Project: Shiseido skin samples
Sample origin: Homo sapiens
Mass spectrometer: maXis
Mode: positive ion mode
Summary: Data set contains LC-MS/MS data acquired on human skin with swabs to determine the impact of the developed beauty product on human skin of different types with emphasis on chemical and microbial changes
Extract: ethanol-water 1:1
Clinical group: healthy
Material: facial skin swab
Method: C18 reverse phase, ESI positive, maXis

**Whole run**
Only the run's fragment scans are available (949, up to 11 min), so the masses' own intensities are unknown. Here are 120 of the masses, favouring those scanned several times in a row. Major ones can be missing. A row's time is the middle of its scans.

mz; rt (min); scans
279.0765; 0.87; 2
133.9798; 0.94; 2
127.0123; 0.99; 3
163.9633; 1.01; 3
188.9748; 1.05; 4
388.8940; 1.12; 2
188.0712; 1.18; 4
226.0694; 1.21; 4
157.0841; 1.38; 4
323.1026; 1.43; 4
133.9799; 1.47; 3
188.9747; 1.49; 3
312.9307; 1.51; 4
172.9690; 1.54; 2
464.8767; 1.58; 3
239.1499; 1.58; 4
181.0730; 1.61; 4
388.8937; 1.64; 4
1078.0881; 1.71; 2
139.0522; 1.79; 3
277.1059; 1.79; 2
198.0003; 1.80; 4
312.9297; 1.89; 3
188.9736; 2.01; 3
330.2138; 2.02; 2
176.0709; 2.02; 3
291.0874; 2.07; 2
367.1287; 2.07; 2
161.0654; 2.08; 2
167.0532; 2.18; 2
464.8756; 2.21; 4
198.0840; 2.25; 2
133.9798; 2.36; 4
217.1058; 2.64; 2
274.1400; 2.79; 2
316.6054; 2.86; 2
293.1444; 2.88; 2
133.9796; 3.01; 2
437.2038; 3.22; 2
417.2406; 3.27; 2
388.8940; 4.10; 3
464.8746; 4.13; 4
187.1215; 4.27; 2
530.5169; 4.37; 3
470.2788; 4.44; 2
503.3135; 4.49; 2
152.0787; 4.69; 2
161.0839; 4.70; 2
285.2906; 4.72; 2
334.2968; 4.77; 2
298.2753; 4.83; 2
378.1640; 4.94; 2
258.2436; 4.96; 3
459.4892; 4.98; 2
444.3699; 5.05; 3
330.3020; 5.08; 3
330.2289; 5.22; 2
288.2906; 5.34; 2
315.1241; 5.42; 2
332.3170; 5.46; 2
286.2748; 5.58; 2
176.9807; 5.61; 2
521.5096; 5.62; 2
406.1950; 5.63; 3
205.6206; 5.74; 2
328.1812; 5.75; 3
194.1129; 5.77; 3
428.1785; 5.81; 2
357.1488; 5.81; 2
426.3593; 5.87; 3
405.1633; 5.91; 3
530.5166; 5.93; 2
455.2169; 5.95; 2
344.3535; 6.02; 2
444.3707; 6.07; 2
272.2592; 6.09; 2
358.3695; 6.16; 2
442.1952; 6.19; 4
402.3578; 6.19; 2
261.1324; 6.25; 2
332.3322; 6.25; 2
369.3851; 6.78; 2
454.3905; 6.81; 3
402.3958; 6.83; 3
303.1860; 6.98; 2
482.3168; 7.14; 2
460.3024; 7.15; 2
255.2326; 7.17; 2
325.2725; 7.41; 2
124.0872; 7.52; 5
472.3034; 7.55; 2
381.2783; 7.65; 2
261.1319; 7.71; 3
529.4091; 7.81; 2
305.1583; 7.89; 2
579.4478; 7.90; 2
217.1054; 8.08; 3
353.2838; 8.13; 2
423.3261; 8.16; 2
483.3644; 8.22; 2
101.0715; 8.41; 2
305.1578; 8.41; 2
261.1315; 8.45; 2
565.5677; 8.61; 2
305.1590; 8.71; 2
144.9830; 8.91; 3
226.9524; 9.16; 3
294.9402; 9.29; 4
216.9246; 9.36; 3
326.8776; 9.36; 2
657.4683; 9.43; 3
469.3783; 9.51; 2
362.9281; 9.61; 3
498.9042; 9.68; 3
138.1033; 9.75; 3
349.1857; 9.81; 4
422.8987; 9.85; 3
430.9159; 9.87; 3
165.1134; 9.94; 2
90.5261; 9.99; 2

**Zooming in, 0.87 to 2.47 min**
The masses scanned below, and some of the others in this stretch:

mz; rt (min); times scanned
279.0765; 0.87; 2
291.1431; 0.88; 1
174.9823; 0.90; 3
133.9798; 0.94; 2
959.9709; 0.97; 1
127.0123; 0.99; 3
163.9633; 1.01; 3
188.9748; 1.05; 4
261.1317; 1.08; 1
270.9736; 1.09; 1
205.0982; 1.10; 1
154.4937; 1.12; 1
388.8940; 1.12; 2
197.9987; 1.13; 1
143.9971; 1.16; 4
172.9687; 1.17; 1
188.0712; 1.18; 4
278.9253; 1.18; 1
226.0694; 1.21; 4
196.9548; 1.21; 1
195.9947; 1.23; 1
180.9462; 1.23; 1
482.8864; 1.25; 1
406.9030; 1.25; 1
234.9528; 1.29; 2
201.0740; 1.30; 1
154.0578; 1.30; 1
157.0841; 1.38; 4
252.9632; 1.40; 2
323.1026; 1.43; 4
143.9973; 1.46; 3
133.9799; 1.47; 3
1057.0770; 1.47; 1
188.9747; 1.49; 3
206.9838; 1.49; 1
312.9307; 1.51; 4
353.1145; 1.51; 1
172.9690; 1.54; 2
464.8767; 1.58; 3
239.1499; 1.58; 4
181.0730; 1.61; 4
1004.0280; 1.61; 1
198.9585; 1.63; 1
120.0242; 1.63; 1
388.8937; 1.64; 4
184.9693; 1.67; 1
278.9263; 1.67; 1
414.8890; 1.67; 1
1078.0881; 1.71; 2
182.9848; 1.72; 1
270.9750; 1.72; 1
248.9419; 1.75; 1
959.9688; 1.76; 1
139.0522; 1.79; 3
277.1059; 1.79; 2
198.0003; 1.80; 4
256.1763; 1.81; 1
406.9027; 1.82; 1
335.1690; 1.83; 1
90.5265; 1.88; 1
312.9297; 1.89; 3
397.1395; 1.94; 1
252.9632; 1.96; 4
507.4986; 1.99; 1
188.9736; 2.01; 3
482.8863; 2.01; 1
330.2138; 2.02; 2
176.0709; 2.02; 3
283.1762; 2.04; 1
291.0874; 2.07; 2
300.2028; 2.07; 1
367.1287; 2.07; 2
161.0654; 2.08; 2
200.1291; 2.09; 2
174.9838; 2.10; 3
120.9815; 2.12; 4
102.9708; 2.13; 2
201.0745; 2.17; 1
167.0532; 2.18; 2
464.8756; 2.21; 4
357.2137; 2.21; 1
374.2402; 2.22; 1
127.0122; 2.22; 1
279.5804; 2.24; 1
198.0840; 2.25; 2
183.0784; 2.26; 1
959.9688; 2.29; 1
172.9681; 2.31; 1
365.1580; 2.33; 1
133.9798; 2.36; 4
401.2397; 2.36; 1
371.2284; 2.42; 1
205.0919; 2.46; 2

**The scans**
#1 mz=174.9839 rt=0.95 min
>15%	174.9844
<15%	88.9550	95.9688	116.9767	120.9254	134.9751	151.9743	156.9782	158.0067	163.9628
Likely inorganic or metal-containing ion. This scan alone may not settle the call.

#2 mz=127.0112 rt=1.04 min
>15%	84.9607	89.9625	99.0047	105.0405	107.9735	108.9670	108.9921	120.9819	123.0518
Likely inorganic or metal-containing ion. This scan alone may not settle the call.

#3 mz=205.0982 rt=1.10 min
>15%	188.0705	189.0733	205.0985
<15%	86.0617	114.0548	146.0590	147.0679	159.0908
Likely Tryptophan, NC(Cc1c[nH]c2ccccc12)C(=O)O (C11H12N2O2, [M+H]+).
Structure candidates for C11H12N2O2 [M+H]+, most likely first:
  Tryptophan, NC(Cc1c[nH]c2ccccc12)C(=O)O (0.75)
  something else (0.25)
Peak formulas, by exact mass:
  m/z 86.0617 C4H8NO+
  m/z 114.0548 C5H8NO2+
  m/z 146.0590 C9H8NO+
  m/z 159.0908 C10H11N2+ tryptophan immonium
  m/z 188.0705 C11H10NO2+
  m/z 205.0985 precursor

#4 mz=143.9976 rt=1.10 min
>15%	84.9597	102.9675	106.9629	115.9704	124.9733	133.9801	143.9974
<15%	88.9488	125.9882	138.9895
Likely inorganic or metal-containing ion.

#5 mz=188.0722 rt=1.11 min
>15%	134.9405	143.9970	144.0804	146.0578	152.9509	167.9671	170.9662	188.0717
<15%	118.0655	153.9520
Comes out with scan 3, and together they fit one molecule, C11H12N2O2, as [M+H]+ there and [M+H-NH3]+ here. So this ion is probably C11H10NO2+.

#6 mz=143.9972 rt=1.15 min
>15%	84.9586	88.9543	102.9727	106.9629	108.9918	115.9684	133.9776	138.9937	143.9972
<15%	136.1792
Likely inorganic or metal-containing ion.

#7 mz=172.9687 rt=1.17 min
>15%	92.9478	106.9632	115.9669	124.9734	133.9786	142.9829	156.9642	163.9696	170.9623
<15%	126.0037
Likely inorganic or metal-containing ion.

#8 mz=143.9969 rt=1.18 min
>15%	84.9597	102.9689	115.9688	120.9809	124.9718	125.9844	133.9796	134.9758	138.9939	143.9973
Likely inorganic or metal-containing ion.

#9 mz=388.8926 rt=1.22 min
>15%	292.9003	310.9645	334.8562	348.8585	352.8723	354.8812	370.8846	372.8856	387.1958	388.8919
Neutral losses: H2O to 370.8846, 2 H2O to 352.8723.

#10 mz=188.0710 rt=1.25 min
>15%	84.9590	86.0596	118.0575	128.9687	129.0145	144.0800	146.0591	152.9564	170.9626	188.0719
Appears at about the same time as scan 3, and the two masses fit one molecule, C11H12N2O2, as [M+H]+ there and [M+H-NH3]+ here. The ion is then C11H10NO2+.

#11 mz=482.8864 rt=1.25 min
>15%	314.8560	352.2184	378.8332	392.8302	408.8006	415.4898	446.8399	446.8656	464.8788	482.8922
Neutral losses: H2O to 464.8788, 2 H2O to 446.8656.

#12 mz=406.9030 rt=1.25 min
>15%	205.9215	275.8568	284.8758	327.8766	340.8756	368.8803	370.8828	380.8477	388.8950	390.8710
Neutral losses: H2O to 388.8950, 2 H2O to 370.8828.

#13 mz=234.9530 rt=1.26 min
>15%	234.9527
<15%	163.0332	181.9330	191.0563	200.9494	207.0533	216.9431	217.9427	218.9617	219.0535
Likely inorganic or metal-containing ion. This scan alone may not settle the call.

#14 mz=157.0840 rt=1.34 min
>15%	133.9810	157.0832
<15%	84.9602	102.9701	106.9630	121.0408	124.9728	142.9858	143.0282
Likely inorganic or metal-containing ion.

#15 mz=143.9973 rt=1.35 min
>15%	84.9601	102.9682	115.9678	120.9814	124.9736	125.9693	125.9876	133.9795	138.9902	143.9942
Likely inorganic or metal-containing ion.

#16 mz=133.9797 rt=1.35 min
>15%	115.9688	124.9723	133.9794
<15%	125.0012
Likely inorganic or metal-containing ion. This scan alone may not settle the call.

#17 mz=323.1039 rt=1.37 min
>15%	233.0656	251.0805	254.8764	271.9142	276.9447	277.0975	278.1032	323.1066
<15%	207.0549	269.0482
Tentative composition C18H15N2O4+. This scan alone may not settle the call.

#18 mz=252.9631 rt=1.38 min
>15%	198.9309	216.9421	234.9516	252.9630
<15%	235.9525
Likely inorganic or metal-containing ion.

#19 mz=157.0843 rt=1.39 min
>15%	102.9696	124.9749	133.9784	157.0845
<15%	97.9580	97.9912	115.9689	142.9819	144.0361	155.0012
Likely inorganic or metal-containing ion.

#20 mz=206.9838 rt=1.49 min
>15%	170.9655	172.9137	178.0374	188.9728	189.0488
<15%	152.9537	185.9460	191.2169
Tentative composition C2H9O7P2+. This scan alone may not settle the call.

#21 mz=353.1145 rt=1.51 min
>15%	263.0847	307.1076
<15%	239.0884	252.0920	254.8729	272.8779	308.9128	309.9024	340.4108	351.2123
Tentative composition C19H17N2O5+. This scan alone may not settle the call.
Peak formulas, by exact mass:
  m/z 263.0847 C16H11N2O2+
  m/z 307.1076 C18H15N2O3+

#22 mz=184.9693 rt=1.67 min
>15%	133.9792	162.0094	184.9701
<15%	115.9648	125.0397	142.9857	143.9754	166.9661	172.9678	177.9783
Likely inorganic or metal-containing ion. This scan alone may not settle the call.

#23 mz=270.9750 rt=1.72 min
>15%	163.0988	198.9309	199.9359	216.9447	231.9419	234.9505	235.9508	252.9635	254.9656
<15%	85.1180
Neutral losses: H2O to 252.9635, 3 H2O to 216.9447.

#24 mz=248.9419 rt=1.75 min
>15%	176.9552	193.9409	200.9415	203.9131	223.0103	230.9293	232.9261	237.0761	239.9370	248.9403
Neutral losses: H2O to 230.9293.

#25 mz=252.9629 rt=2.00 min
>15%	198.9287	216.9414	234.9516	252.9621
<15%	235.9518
Likely inorganic or metal-containing ion.

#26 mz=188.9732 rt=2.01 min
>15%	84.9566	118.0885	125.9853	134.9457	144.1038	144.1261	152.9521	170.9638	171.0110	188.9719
Likely inorganic or metal-containing ion. This scan alone may not settle the call.

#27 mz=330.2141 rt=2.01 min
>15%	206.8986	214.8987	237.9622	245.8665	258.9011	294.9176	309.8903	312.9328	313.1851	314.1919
Neutral losses: NH3 to 313.1851.

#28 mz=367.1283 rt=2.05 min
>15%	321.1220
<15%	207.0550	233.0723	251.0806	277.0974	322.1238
Neutral losses: CH2O2 to 321.1220. Formula candidates: C20H19N2O5+, score 0.82. Top candidate: [M+H]+ of C20H18N2O5. If C20H19N2O5+: fragments: 321.1220 C19H17N2O3+, 277.0974 C17H13N2O2+, 251.0806 C15H11N2O2+, 233.0723 C15H9N2O+, 207.0550 C13H7N2O+.

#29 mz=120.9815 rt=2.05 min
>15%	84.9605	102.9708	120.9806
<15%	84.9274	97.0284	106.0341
Likely inorganic or metal-containing ion. This scan alone may not settle the call.

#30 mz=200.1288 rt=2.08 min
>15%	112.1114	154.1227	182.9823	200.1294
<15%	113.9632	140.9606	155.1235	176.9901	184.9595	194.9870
C10H18NO3+; most likely C10H17NO3 as [M+H]+. No structure assigned. Class: Carboxylic acids and derivatives.
Structure candidates for C10H17NO3 [M+H]+, most likely first:
  1-acetamido-4-methylcyclohexane-1-carboxylic acid, CC(=O)NC1(C(=O)O)CCC(C)CC1 (0.18)
  something else (0.82)
Peak formulas, by exact mass:
  m/z 112.1114 C7H14N+
  m/z 154.1227 C9H16NO+
  m/z 200.1294 precursor

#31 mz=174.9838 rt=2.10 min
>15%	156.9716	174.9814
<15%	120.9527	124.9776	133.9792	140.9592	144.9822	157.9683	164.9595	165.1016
Likely inorganic or metal-containing ion. This scan alone may not settle the call.

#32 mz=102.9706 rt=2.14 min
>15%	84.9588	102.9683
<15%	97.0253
Likely inorganic or metal-containing ion. This scan alone may not settle the call.

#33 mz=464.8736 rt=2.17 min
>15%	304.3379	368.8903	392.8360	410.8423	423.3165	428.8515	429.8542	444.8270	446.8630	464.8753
Neutral losses: H2O to 446.8630, 2 H2O to 428.8515, 3 H2O to 410.8423.

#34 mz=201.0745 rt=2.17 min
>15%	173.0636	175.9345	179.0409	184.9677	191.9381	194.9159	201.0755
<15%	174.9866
Likely inorganic or metal-containing ion. This scan alone may not settle the call.

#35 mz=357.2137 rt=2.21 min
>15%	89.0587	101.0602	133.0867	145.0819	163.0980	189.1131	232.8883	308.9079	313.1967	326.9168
Tentative composition C15H33O9+. This scan alone may not settle the call.

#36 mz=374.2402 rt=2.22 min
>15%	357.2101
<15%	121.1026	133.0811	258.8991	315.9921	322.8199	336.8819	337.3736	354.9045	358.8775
C15H36NO9+; most likely C15H32O9 as [M+NH4]+. No structure assigned. This scan alone may not settle the call.
Structure candidates for C15H32O9 [M+NH4]+, most likely first:
  OCCOCCOCCOCCOCC(O)COCCOCCO (in silico) (0.05)
  1,3-bis[2-[2-(2-hydroxyethoxy)ethoxy]ethoxy]propan-2-ol, OCCOCCOCCOCC(O)COCCOCCOCCO (0.05)
  OCCOCCOCCOCCOCCOCC(O)COCCO (in silico) (0.03)
  something else (0.87)
Peak formulas, by exact mass:
  m/z 121.1026 C9H13+
  m/z 357.2101 C15H33O9+

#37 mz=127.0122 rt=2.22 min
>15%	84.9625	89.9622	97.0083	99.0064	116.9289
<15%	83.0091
Likely inorganic or metal-containing ion. This scan alone may not settle the call.

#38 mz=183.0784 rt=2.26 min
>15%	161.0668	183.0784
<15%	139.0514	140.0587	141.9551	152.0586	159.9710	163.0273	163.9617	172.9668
Likely inorganic or metal-containing ion. This scan alone may not settle the call.

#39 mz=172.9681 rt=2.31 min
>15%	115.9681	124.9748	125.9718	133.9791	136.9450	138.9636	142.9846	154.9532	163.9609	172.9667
Likely inorganic or metal-containing ion.

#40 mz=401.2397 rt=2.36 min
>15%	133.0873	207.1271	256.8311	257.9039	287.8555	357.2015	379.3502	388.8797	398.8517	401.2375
Tentative composition C17H37O10+. This scan alone may not settle the call. Some main peaks are unassigned, so the spectrum may be mixed.

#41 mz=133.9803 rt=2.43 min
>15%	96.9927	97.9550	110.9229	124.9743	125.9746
Likely inorganic or metal-containing ion. This scan alone may not settle the call.

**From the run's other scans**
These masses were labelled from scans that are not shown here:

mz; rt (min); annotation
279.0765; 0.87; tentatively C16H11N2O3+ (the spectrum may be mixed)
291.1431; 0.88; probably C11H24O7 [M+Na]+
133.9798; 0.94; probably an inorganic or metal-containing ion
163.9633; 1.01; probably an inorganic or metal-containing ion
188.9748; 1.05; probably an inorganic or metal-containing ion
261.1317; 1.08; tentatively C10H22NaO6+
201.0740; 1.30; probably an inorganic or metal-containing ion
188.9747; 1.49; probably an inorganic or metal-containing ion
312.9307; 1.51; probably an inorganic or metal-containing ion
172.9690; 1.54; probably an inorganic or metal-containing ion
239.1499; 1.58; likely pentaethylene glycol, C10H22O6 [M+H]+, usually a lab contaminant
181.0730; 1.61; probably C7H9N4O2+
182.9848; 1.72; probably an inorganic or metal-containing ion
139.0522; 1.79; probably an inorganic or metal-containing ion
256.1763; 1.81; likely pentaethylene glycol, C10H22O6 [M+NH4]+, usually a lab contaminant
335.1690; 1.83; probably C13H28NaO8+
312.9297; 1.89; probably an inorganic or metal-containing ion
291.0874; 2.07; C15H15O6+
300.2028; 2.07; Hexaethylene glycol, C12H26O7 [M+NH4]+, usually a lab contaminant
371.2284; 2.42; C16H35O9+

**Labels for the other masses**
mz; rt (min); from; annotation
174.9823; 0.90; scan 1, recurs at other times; probably an inorganic or metal-containing ion (perhaps background, or a peak's tail)
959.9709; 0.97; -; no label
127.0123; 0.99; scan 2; probably an inorganic or metal-containing ion
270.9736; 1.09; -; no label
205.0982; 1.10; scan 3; likely Tryptophan, C11H12N2O2 [M+H]+
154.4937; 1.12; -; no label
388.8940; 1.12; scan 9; no label
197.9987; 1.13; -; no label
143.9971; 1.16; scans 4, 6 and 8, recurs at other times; probably an inorganic or metal-containing ion (perhaps background, or a peak's tail)
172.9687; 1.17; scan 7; probably an inorganic or metal-containing ion
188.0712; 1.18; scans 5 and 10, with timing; probably [M+H-NH3]+ of the molecule that gives 205.0982 (likely Tryptophan)
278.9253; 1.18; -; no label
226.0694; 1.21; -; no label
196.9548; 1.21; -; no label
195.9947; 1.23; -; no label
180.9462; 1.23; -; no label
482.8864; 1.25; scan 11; no label
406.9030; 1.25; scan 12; no label
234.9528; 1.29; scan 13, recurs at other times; probably an inorganic or metal-containing ion (perhaps background, or a peak's tail)
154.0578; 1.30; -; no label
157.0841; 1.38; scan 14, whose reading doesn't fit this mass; no label
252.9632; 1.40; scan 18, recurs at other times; probably an inorganic or metal-containing ion (perhaps background, or a peak's tail)
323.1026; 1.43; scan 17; tentatively C18H15N2O4+
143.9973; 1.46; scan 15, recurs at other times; probably an inorganic or metal-containing ion (perhaps background, or a peak's tail)
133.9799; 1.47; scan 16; probably an inorganic or metal-containing ion
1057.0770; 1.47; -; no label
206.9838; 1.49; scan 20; tentatively C2H9O7P2+
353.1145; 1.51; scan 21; tentatively C19H17N2O5+
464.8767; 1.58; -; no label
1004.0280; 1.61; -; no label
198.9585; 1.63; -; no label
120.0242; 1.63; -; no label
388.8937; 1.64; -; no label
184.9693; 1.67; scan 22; probably an inorganic or metal-containing ion
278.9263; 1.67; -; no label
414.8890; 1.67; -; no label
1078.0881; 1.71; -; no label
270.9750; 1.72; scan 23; no label
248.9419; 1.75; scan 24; no label
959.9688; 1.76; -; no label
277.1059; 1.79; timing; probably [M+K]+ of the molecule that gives 256.1763 (likely pentaethylene glycol), usually a lab contaminant
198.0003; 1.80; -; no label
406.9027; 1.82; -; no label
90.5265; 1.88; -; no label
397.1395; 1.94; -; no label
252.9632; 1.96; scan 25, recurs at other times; probably an inorganic or metal-containing ion (perhaps background, or a peak's tail)
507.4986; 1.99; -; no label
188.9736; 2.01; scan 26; probably an inorganic or metal-containing ion
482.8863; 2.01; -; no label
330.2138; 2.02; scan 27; no label
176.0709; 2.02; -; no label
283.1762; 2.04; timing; probably [M+H]+ of the molecule that gives 300.2028 (Hexaethylene glycol), usually a lab contaminant
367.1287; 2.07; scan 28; no label
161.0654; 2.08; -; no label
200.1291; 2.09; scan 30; probably C10H17NO3 [M+H]+
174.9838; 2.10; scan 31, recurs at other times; probably an inorganic or metal-containing ion (perhaps background, or a peak's tail)
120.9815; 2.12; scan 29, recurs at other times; probably an inorganic or metal-containing ion (perhaps background, or a peak's tail)
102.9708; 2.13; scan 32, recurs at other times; probably an inorganic or metal-containing ion (perhaps background, or a peak's tail)
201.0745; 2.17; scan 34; probably an inorganic or metal-containing ion
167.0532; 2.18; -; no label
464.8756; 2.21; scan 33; no label
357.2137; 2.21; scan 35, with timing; probably [M+H]+ of the molecule that gives 374.2402 (C15H32O9)
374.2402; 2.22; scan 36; probably C15H32O9 [M+NH4]+
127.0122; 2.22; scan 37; probably an inorganic or metal-containing ion
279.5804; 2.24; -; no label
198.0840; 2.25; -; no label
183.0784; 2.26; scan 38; probably an inorganic or metal-containing ion
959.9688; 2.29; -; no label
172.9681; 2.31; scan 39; probably an inorganic or metal-containing ion
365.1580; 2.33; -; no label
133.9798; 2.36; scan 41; probably an inorganic or metal-containing ion
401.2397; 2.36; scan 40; tentatively C17H37O10+ (the spectrum may be mixed)
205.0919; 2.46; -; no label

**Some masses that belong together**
- At 1.10 min, 2 masses probably come from one molecule, likely Tryptophan (C11H12N2O2): 205.0982 [M+H]+ and 188.0712 [M+H-NH3]+.
- At 1.81 min, 2 masses probably come from one molecule, likely pentaethylene glycol (C10H22O6), usually a lab contaminant: 256.1763 [M+NH4]+ and 277.1059 [M+K]+.
- At 2.07 min, 2 masses probably come from one molecule, Hexaethylene glycol (C12H26O7), usually a lab contaminant: 300.2028 [M+NH4]+ and 283.1762 [M+H]+.
- At 2.22 min, 2 masses probably come from one molecule, C15H32O9: 374.2402 [M+NH4]+ and 357.2137 [M+H]+.